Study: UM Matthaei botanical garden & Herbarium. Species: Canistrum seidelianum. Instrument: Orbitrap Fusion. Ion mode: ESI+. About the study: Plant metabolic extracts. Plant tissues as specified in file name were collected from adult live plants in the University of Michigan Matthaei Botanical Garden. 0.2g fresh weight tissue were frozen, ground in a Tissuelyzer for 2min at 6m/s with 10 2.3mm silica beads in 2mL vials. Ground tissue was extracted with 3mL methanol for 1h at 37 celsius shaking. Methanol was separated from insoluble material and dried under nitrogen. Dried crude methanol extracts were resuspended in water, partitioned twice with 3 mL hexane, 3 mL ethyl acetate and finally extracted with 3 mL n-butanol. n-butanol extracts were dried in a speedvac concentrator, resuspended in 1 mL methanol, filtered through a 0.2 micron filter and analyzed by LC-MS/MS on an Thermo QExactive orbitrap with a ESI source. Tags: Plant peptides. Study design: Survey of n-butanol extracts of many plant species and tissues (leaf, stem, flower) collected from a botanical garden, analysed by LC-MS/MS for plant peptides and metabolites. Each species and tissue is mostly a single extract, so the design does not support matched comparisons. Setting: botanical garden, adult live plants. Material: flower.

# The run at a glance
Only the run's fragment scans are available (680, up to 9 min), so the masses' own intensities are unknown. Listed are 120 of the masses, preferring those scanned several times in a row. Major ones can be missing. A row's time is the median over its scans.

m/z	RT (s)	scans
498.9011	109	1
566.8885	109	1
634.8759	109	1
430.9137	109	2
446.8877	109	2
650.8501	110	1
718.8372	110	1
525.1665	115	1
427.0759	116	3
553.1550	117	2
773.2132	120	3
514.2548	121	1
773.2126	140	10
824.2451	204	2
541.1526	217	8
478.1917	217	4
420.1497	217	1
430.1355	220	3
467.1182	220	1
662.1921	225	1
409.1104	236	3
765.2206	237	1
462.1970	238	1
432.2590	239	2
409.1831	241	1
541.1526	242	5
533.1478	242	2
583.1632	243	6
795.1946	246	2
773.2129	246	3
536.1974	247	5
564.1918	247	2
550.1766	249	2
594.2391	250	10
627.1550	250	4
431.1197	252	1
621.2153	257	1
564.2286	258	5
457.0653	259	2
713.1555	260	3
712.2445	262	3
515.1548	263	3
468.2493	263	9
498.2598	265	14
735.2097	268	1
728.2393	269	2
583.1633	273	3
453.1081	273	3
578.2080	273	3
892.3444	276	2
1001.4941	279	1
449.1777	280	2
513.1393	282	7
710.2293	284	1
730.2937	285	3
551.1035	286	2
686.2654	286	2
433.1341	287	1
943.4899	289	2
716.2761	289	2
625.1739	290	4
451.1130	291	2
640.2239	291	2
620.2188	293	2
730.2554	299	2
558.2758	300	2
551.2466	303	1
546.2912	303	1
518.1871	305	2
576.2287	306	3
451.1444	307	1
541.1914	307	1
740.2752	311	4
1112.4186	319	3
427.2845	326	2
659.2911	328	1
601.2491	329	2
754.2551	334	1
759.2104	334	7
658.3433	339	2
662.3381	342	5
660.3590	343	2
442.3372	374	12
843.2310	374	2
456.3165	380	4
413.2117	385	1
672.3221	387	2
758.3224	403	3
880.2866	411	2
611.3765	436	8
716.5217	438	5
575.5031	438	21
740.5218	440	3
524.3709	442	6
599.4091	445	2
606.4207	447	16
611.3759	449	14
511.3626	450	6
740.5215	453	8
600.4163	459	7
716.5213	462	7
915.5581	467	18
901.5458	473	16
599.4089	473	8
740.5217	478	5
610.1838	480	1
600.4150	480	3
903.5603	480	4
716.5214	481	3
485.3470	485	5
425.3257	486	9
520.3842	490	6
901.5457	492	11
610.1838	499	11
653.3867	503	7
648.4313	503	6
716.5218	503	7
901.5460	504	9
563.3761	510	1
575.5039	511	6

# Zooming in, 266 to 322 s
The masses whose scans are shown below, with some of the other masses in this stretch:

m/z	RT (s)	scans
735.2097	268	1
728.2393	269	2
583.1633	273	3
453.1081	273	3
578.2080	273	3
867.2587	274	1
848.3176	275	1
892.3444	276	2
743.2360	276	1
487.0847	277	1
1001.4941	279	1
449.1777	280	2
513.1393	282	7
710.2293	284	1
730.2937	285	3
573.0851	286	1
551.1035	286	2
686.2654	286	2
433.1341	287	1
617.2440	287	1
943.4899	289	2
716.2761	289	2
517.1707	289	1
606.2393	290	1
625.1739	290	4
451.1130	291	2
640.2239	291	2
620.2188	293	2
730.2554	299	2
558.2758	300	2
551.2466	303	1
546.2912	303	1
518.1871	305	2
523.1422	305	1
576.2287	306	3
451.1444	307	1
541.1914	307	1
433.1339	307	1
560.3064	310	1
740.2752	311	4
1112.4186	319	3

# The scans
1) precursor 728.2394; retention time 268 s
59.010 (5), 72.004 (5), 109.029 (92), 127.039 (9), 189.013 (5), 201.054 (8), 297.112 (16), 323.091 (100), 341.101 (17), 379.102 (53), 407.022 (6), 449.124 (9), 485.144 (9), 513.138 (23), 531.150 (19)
Ion C32H42NO18+, likely [M+NH4]+ of C32H38O18; structure open. Class: Lignan glycosides.
Fragment ions:
531.150 C26H27O12+
485.144 C25H25O10+
379.102 C18H19O9+
341.101 C19H17O6+
323.091 C19H15O5+
297.112 C18H17O4+
201.054 C12H9O3+
127.039 C6H7O3+
109.029 C6H5O2+

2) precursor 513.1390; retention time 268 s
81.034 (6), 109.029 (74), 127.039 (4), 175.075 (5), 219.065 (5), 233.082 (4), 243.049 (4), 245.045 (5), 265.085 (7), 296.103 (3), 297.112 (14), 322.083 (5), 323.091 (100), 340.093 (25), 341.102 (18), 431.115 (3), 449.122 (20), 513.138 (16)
Ion formula probably C26H25O11+. Possibly formed in the source.
Fragment ions:
513.138 C26H25O11+ precursor
449.122 C25H21O8+ (loss of CH2O2 + H2O)
341.102 C19H17O6+
340.093 C19H16O6+•
323.091 C19H15O5+
297.112 C18H17O4+
265.085 C17H13O3+
245.045 C13H9O5+
219.065 C12H11O4+
175.075 C11H11O2+
127.039 C6H7O3+
109.029 C6H5O2+
81.034 C5H5O+

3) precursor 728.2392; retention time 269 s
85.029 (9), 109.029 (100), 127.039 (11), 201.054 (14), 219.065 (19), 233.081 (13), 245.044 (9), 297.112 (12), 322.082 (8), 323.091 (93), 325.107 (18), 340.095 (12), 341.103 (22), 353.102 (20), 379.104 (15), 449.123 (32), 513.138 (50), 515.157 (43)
Ion C32H42NO18+, likely [M+NH4]+ of C32H38O18; structure open.
Fragment ions:
515.157 C26H27O11+
379.104 C18H19O9+
353.102 C20H17O6+
341.103 C19H17O6+
340.095 C19H16O6+•
325.107 C19H17O5+
323.091 C19H15O5+
297.112 C18H17O4+
245.044 C13H9O5+
233.081 C13H13O4+
219.065 C12H11O4+
201.054 C12H9O3+
127.039 C6H7O3+
109.029 C6H5O2+
85.029 C4H5O2+

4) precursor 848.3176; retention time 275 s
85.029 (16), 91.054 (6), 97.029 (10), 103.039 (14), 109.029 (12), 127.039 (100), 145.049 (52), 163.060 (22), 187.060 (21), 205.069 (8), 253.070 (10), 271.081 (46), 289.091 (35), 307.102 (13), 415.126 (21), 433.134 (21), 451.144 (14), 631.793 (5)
Ion formula probably C37H54NO21+.
Fragment ions:
451.144 C18H27O13+
433.134 C18H25O12+
307.102 C12H19O9+
289.091 C12H17O8+
271.081 C12H15O7+
253.070 C12H13O6+
187.060 C8H11O5+
163.060 C6H11O5+
145.049 C6H9O4+
127.039 C6H7O3+
109.029 C6H5O2+
103.039 C4H7O3+
97.029 C5H5O2+
91.054 C7H7+
85.029 C4H5O2+

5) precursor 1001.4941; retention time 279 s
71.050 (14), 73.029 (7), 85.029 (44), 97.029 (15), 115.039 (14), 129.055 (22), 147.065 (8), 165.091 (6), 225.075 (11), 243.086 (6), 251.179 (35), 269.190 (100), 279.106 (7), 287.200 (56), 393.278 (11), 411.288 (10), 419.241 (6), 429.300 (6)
Ion formula C49H77O21+; adduct and structure open.
Fragment ions:
429.300 C27H41O4+
411.288 C27H39O3+
393.278 C27H37O2+
287.200 C19H27O2+
269.190 C19H25O+
251.179 C19H23+
243.086 C11H15O6+
225.075 C11H13O5+
165.091 C10H13O2+
147.065 C6H11O4+
129.055 C6H9O3+
115.039 C5H7O3+
97.029 C5H5O2+
85.029 C4H5O2+
73.029 C3H5O2+
71.050 C4H7O+

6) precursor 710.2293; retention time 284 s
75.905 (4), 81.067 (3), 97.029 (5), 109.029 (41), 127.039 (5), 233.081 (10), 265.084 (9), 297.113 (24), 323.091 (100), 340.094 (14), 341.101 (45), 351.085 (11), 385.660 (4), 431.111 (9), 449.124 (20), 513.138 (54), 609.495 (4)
Ion C32H40NO17+, likely [M+NH4]+ of C32H36O17; structure open. Class: Lignan glycosides.
Fragment ions:
513.138 C26H25O11+
351.085 C20H15O6+
341.101 C19H17O6+
340.094 C19H16O6+•
323.091 C19H15O5+
297.113 C18H17O4+
233.081 C13H13O4+
127.039 C6H7O3+
109.029 C6H5O2+
97.029 C5H5O2+

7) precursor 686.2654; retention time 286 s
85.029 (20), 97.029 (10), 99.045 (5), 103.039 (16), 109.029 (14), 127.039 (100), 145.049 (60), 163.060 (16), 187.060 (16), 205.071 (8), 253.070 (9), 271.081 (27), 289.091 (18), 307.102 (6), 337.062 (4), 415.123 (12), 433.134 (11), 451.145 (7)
Ion C31H44NO16+, likely [M+NH4]+ of C31H40O16; structure open.
Fragment ions:
451.145 C18H27O13+
433.134 C18H25O12+
415.123 C18H23O11+
337.062 C8H17O14+
307.102 C12H19O9+
289.091 C12H17O8+
271.081 C12H15O7+
253.070 C12H13O6+
205.071 C8H13O6+
187.060 C8H11O5+
163.060 C6H11O5+
145.049 C6H9O4+
127.039 C6H7O3+
109.029 C6H5O2+
103.039 C4H7O3+
99.045 C5H7O2+
97.029 C5H5O2+
85.029 C4H5O2+

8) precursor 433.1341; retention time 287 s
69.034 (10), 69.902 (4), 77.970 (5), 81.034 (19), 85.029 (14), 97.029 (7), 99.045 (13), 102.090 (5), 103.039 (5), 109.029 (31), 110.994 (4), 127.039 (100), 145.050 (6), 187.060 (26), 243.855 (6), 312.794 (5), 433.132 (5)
Ion formula C18H25O12+; adduct and structure open.
Fragment ions:
433.132 C18H25O12+ precursor
187.060 C8H11O5+
145.050 C6H9O4+
127.039 C6H7O3+
109.029 C6H5O2+
103.039 C4H7O3+
99.045 C5H7O2+
97.029 C5H5O2+
85.029 C4H5O2+
81.034 C5H5O+
69.034 C4H5O+

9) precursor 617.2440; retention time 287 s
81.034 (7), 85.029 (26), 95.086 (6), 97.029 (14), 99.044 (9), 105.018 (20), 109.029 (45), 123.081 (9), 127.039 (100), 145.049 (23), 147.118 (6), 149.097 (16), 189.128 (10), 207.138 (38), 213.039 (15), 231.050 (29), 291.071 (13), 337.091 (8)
Ion C28H41O15+, likely [M+H]+ of C28H40O15; structure open.
Fragment ions:
291.071 C11H15O9+
231.050 C9H11O7+
213.039 C9H9O6+
207.138 C13H19O2+
189.128 C13H17O+
149.097 C10H13O+
147.118 C11H15+
145.049 C6H9O4+
127.039 C6H7O3+
123.081 C8H11O+
109.029 C6H5O2+
105.018 C3H5O4+
99.044 C5H7O2+
97.029 C5H5O2+
95.086 C7H11+
85.029 C4H5O2+
81.034 C5H5O+

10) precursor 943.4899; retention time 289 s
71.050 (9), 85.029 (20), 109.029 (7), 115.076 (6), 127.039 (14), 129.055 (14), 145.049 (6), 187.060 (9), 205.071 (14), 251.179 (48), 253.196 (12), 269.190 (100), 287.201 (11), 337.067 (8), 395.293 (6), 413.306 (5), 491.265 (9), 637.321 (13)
Ion C47H75O19+, likely [M+H]+ of C47H74O19; structure open.
Fragment ions:
637.321 C33H49O12+
491.265 C27H39O8+
413.306 C27H41O3+
395.293 C27H39O2+
287.201 C19H27O2+
269.190 C19H25O+
253.196 C19H25+
251.179 C19H23+
205.071 C8H13O6+
187.060 C8H11O5+
145.049 C6H9O4+
129.055 C6H9O3+
127.039 C6H7O3+
115.076 C6H11O2+
109.029 C6H5O2+
85.029 C4H5O2+
71.050 C4H7O+

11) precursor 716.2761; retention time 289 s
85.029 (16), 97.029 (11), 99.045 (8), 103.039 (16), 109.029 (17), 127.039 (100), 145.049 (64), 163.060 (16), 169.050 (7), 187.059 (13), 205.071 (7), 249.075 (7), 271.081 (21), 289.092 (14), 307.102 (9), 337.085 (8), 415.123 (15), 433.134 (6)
Ion C32H46NO17+, likely [M+NH4]+ of C32H42O17; structure open.
Fragment ions:
433.134 C18H25O12+
415.123 C18H23O11+
337.085 C23H13O3+
307.102 C12H19O9+
289.092 C12H17O8+
271.081 C12H15O7+
249.075 C13H13O5+
205.071 C8H13O6+
169.050 C8H9O4+
163.060 C6H11O5+
145.049 C6H9O4+
127.039 C6H7O3+
109.029 C6H5O2+
103.039 C4H7O3+
99.045 C5H7O2+
97.029 C5H5O2+
85.029 C4H5O2+

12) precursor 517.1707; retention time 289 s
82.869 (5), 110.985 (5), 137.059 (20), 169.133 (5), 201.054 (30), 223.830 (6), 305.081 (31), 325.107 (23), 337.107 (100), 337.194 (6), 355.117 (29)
Ion formula C26H29O11+; adduct and structure open.
Fragment ions:
355.117 C20H19O6+
337.107 C20H17O5+
325.107 C19H17O5+
305.081 C19H13O4+
201.054 C12H9O3+
137.059 C8H9O2+

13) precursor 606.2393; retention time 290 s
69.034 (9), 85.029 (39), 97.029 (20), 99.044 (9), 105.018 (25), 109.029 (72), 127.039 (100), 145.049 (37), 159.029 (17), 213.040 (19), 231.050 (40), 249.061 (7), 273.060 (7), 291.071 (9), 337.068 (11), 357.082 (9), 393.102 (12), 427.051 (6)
Ion C26H40NO15+, likely [M+NH4]+ of C26H36O15; structure open.
Fragment ions:
393.102 C15H21O12+
357.082 C15H17O10+
291.071 C11H15O9+
273.060 C11H13O8+
249.061 C9H13O8+
231.050 C9H11O7+
213.040 C9H9O6+
159.029 C6H7O5+
145.049 C6H9O4+
127.039 C6H7O3+
109.029 C6H5O2+
105.018 C3H5O4+
99.044 C5H7O2+
97.029 C5H5O2+
85.029 C4H5O2+
69.034 C4H5O+

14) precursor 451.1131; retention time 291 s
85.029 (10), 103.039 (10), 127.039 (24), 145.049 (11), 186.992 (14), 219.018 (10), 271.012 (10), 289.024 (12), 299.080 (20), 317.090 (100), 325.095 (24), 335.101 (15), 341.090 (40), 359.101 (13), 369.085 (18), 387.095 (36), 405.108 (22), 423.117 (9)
Neutral losses: CH2O2 to 405.108. Formula candidates: C23H19N2O8+, score 0.63; C15H23N4O10S+, score 0.11. If right, neutral C23H18N2O8, [M+H]+. If C23H19N2O8+: fragment formulas: 423.117 C22H19N2O7+, 405.108 C22H17N2O6+, 145.049 C6H9O4+, 127.039 C6H7O3+, 103.039 C4H7O3+, 85.029 C4H5O2+.

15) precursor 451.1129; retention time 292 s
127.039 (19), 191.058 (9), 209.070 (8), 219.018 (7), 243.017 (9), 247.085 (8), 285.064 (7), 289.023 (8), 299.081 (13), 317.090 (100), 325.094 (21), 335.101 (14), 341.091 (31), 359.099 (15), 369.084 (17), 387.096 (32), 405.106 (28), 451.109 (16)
Low-mass fragments fit 127.039 C6H7O3+. Formula candidates: C16H24N2O11P+, score 0.19.

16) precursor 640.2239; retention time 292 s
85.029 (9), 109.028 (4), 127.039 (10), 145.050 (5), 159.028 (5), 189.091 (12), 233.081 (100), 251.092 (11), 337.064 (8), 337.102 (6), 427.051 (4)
Ion C29H38NO15+, likely [M+NH4]+ of C29H34O15; structure open.
Fragment ions:
427.051 C17H15O13+
251.092 C13H15O5+
233.081 C13H13O4+
189.091 C12H13O2+
145.050 C6H9O4+
127.039 C6H7O3+
109.028 C6H5O2+
85.029 C4H5O2+

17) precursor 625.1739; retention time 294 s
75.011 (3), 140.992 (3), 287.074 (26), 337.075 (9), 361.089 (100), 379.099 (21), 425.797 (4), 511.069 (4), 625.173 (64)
Ion C26H34NaO16+, likely [M+Na]+ of C26H34O16; structure open.
Fragment ions:
625.173 C26H34NaO16+ precursor
379.099 C16H20NaO9+
361.089 C16H18NaO8+
287.074 C10H16NaO8+

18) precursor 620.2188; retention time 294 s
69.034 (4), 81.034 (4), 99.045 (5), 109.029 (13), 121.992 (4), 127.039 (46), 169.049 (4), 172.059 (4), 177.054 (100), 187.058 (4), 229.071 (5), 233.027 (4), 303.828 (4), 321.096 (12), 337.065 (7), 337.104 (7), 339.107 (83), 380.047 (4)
Elutes with scan 17, and the two masses fit one molecule, C26H34O16, as [M+Na]+ there and [M+NH4]+ here. That would make the ion C26H38NO16+.
Fragment ions:
380.047 C12H14NO13+
339.107 C16H19O8+
321.096 C16H17O7+
229.071 C10H13O6+
177.054 C10H9O3+
169.049 C8H9O4+
127.039 C6H7O3+
109.029 C6H5O2+
99.045 C5H7O2+
81.034 C5H5O+
69.034 C4H5O+

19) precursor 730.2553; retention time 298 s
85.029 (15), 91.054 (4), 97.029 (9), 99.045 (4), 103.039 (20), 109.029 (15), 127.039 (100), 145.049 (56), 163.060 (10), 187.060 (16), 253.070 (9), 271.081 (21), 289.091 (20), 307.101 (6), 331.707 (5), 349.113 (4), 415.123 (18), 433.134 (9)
Ion C32H44NO18+, likely [M+NH4]+ of C32H40O18; structure open.
Fragment ions:
433.134 C18H25O12+
415.123 C18H23O11+
289.091 C12H17O8+
271.081 C12H15O7+
253.070 C12H13O6+
187.060 C8H11O5+
163.060 C6H11O5+
145.049 C6H9O4+
127.039 C6H7O3+
109.029 C6H5O2+
103.039 C4H7O3+
99.045 C5H7O2+
97.029 C5H5O2+
85.029 C4H5O2+

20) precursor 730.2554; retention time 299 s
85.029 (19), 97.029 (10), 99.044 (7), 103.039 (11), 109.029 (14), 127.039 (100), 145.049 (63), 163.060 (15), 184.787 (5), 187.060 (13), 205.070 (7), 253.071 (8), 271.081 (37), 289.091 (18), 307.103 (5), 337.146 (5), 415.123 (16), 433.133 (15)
Ion C32H44NO18+, likely [M+NH4]+ of C32H40O18; structure open.
Fragment ions:
433.133 C18H25O12+
415.123 C18H23O11+
307.103 C12H19O9+
289.091 C12H17O8+
271.081 C12H15O7+
253.071 C12H13O6+
205.070 C8H13O6+
187.060 C8H11O5+
163.060 C6H11O5+
145.049 C6H9O4+
127.039 C6H7O3+
109.029 C6H5O2+
103.039 C4H7O3+
99.044 C5H7O2+
97.029 C5H5O2+
85.029 C4H5O2+

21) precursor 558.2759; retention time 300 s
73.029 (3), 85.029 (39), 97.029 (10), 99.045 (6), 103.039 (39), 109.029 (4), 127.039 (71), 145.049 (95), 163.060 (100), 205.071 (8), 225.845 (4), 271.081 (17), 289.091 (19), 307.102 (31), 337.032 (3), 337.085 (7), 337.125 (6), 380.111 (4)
Ion C23H44NO14+, likely [M+NH4]+ of C23H40O14; structure open.
Fragment ions:
307.102 C12H19O9+
289.091 C12H17O8+
271.081 C12H15O7+
205.071 C8H13O6+
163.060 C6H11O5+
145.049 C6H9O4+
127.039 C6H7O3+
103.039 C4H7O3+
99.045 C5H7O2+
97.029 C5H5O2+
85.029 C4H5O2+

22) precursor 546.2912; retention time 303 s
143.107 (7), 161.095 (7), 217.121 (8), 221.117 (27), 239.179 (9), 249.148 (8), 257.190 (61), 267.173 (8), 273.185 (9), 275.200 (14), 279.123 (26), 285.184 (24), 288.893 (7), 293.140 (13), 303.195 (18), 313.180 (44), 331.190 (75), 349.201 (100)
Ion C26H44NO11+, likely [M+NH4]+ of C26H40O11; structure open.
Fragment ions:
349.201 C20H29O5+
303.195 C19H27O3+
293.140 C16H21O5+
285.184 C19H25O2+
279.123 C15H19O5+
275.200 C18H27O2+
273.185 C18H25O2+
267.173 C19H23O+
257.190 C18H25O+
249.148 C15H21O3+
239.179 C18H23+
221.117 C13H17O3+
161.095 C11H13O+
143.107 C8H15O2+

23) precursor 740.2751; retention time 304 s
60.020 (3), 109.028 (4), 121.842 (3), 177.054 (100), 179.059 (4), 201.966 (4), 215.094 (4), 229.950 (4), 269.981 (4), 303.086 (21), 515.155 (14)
Ion C34H46NO17+, likely [M+NH4]+ of C34H42O17; structure open. Class: Cinnamic acids and derivatives.
Fragment ions:
515.155 C26H27O11+
303.086 C16H15O6+
177.054 C10H9O3+
109.028 C6H5O2+

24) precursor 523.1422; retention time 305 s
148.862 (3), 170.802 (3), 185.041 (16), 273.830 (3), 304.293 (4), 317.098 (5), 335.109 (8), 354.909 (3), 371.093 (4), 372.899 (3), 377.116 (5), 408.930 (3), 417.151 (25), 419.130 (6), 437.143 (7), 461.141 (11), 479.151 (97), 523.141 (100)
Formula candidates: C19H27N2O15+, score 0.09.

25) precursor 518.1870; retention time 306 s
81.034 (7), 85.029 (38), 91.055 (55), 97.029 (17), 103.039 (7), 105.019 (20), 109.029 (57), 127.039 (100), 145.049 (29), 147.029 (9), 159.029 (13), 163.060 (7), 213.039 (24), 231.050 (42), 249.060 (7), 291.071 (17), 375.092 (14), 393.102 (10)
Ion C22H32NO13+, likely [M+NH4]+ of C22H28O13; structure open.
Fragment ions:
393.102 C15H21O12+
375.092 C15H19O11+
291.071 C11H15O9+
249.060 C9H13O8+
231.050 C9H11O7+
213.039 C9H9O6+
163.060 C6H11O5+
159.029 C6H7O5+
147.029 C5H7O5+
145.049 C6H9O4+
127.039 C6H7O3+
109.029 C6H5O2+
105.019 C3H5O4+
103.039 C4H7O3+
97.029 C5H5O2+
91.055 C7H7+
85.029 C4H5O2+
81.034 C5H5O+

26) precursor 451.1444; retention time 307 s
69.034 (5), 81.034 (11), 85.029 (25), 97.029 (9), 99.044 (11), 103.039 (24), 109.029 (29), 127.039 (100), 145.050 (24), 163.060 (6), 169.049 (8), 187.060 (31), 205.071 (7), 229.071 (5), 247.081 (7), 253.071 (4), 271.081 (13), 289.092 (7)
Ion formula C18H27O13+; adduct and structure open.
Fragment ions:
289.092 C12H17O8+
271.081 C12H15O7+
247.081 C10H15O7+
229.071 C10H13O6+
205.071 C8H13O6+
187.060 C8H11O5+
169.049 C8H9O4+
163.060 C6H11O5+
145.050 C6H9O4+
127.039 C6H7O3+
109.029 C6H5O2+
103.039 C4H7O3+
99.044 C5H7O2+
97.029 C5H5O2+
85.029 C4H5O2+
81.034 C5H5O+
69.034 C4H5O+

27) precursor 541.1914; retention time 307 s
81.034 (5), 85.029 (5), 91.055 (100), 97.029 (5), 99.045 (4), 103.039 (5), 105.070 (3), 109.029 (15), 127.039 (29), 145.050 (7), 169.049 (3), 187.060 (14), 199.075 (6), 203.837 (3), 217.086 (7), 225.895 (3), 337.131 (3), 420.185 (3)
Ion formula probably C25H33O13+.
Fragment ions:
217.086 C13H13O3+
199.075 C13H11O2+
187.060 C8H11O5+
145.050 C6H9O4+
127.039 C6H7O3+
109.029 C6H5O2+
103.039 C4H7O3+
97.029 C5H5O2+
91.055 C7H7+
85.029 C4H5O2+
81.034 C5H5O+

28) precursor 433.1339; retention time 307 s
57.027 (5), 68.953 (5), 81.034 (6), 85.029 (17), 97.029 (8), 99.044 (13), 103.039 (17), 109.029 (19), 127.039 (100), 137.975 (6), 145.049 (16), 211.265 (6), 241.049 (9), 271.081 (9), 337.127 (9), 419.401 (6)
Ion C18H25O12+, likely [M+H]+ of C18H24O12; structure open. Class: Saccharolipids.
Fragment ions:
271.081 C12H15O7+
145.049 C6H9O4+
127.039 C6H7O3+
109.029 C6H5O2+
103.039 C4H7O3+
99.044 C5H7O2+
97.029 C5H5O2+
85.029 C4H5O2+
81.034 C5H5O+

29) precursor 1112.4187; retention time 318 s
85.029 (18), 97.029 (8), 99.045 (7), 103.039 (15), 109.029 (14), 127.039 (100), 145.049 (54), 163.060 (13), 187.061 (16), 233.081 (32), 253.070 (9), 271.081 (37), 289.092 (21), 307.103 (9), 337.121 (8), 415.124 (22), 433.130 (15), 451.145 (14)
Low-mass fragments fit 109.029 C6H5O2+, 103.039 C4H7O3+, 99.045 C5H7O2+, 97.029 C5H5O2+, 85.029 C4H5O2+.

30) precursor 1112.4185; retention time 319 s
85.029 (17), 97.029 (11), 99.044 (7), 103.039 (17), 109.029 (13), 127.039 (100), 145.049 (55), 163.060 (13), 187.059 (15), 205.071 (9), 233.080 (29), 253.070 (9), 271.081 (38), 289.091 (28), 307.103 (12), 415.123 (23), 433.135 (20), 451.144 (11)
Low-mass fragments fit 109.029 C6H5O2+, 103.039 C4H7O3+, 99.044 C5H7O2+, 97.029 C5H5O2+, 85.029 C4H5O2+.

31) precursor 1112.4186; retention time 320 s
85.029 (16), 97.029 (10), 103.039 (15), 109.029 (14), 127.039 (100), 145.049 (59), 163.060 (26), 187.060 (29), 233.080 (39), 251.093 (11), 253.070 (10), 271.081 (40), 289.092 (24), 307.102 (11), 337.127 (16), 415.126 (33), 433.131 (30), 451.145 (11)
Low-mass fragments fit 109.029 C6H5O2+, 103.039 C4H7O3+, 97.029 C5H5O2+, 85.029 C4H5O2+.

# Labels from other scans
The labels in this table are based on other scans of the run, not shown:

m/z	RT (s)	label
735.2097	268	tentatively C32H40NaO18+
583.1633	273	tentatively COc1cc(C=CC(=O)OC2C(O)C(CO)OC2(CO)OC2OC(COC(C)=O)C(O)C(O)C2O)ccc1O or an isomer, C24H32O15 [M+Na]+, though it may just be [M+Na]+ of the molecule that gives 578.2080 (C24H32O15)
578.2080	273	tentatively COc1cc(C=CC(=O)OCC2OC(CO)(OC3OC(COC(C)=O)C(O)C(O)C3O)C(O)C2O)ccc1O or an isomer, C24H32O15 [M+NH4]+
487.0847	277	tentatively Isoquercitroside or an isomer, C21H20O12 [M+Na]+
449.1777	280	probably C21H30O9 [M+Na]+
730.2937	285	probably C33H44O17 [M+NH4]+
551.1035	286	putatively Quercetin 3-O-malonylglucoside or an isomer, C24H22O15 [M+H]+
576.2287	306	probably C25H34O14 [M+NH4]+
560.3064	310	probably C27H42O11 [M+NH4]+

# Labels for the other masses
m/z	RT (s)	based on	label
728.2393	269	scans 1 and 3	probably C32H38O18 [M+NH4]+
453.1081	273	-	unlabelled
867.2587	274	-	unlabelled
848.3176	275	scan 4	tentatively C37H54NO21+
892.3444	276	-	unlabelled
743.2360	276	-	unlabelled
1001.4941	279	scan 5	C49H77O21+
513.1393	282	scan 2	tentatively C26H25O11+
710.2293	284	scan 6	probably C32H36O17 [M+NH4]+
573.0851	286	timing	probably [M+Na]+ of the molecule that gives 551.1035 (putatively Quercetin 3-O-malonylglucoside or an isomer)
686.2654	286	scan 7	probably C31H40O16 [M+NH4]+
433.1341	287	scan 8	C18H25O12+
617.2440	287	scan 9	probably C28H40O15 [M+H]+
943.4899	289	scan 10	probably C47H74O19 [M+H]+
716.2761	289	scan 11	probably C32H42O17 [M+NH4]+
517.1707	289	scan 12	C26H29O11+
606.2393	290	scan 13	probably C26H36O15 [M+NH4]+
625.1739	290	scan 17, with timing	probably [M+Na]+ of the molecule that gives 620.2188 (C26H34O16)
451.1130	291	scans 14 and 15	unlabelled
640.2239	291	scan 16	probably C29H34O15 [M+NH4]+
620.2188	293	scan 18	probably C26H34O16 [M+NH4]+
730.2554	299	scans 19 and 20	probably C32H40O18 [M+NH4]+
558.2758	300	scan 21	probably C23H40O14 [M+NH4]+
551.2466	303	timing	probably [M+Na]+ of the molecule that gives 546.2912 (C26H40O11)
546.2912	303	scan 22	probably C26H40O11 [M+NH4]+
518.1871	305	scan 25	probably C22H28O13 [M+NH4]+
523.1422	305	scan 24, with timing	probably [M+Na]+ of the molecule that gives 518.1871 (C22H28O13)
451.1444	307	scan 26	C18H27O13+
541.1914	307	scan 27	tentatively C25H33O13+
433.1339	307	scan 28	probably C18H24O12 [M+H]+
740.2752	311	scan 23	probably C34H42O17 [M+NH4]+
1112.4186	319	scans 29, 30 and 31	unlabelled

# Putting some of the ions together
- At 286 s, 2 masses probably come from one molecule, putatively Quercetin 3-O-malonylglucoside or an isomer (C24H22O15): 551.1035 [M+H]+ and 573.0851 [M+Na]+.
- At 293 s, 2 masses probably come from one molecule, C26H34O16: 620.2188 [M+NH4]+ and 625.1739 [M+Na]+.
- At 303 s, 2 masses probably come from one molecule, C26H40O11: 546.2912 [M+NH4]+ and 551.2466 [M+Na]+.
- At 305 s, 2 masses probably come from one molecule, C22H28O13: 518.1871 [M+NH4]+ and 523.1422 [M+Na]+.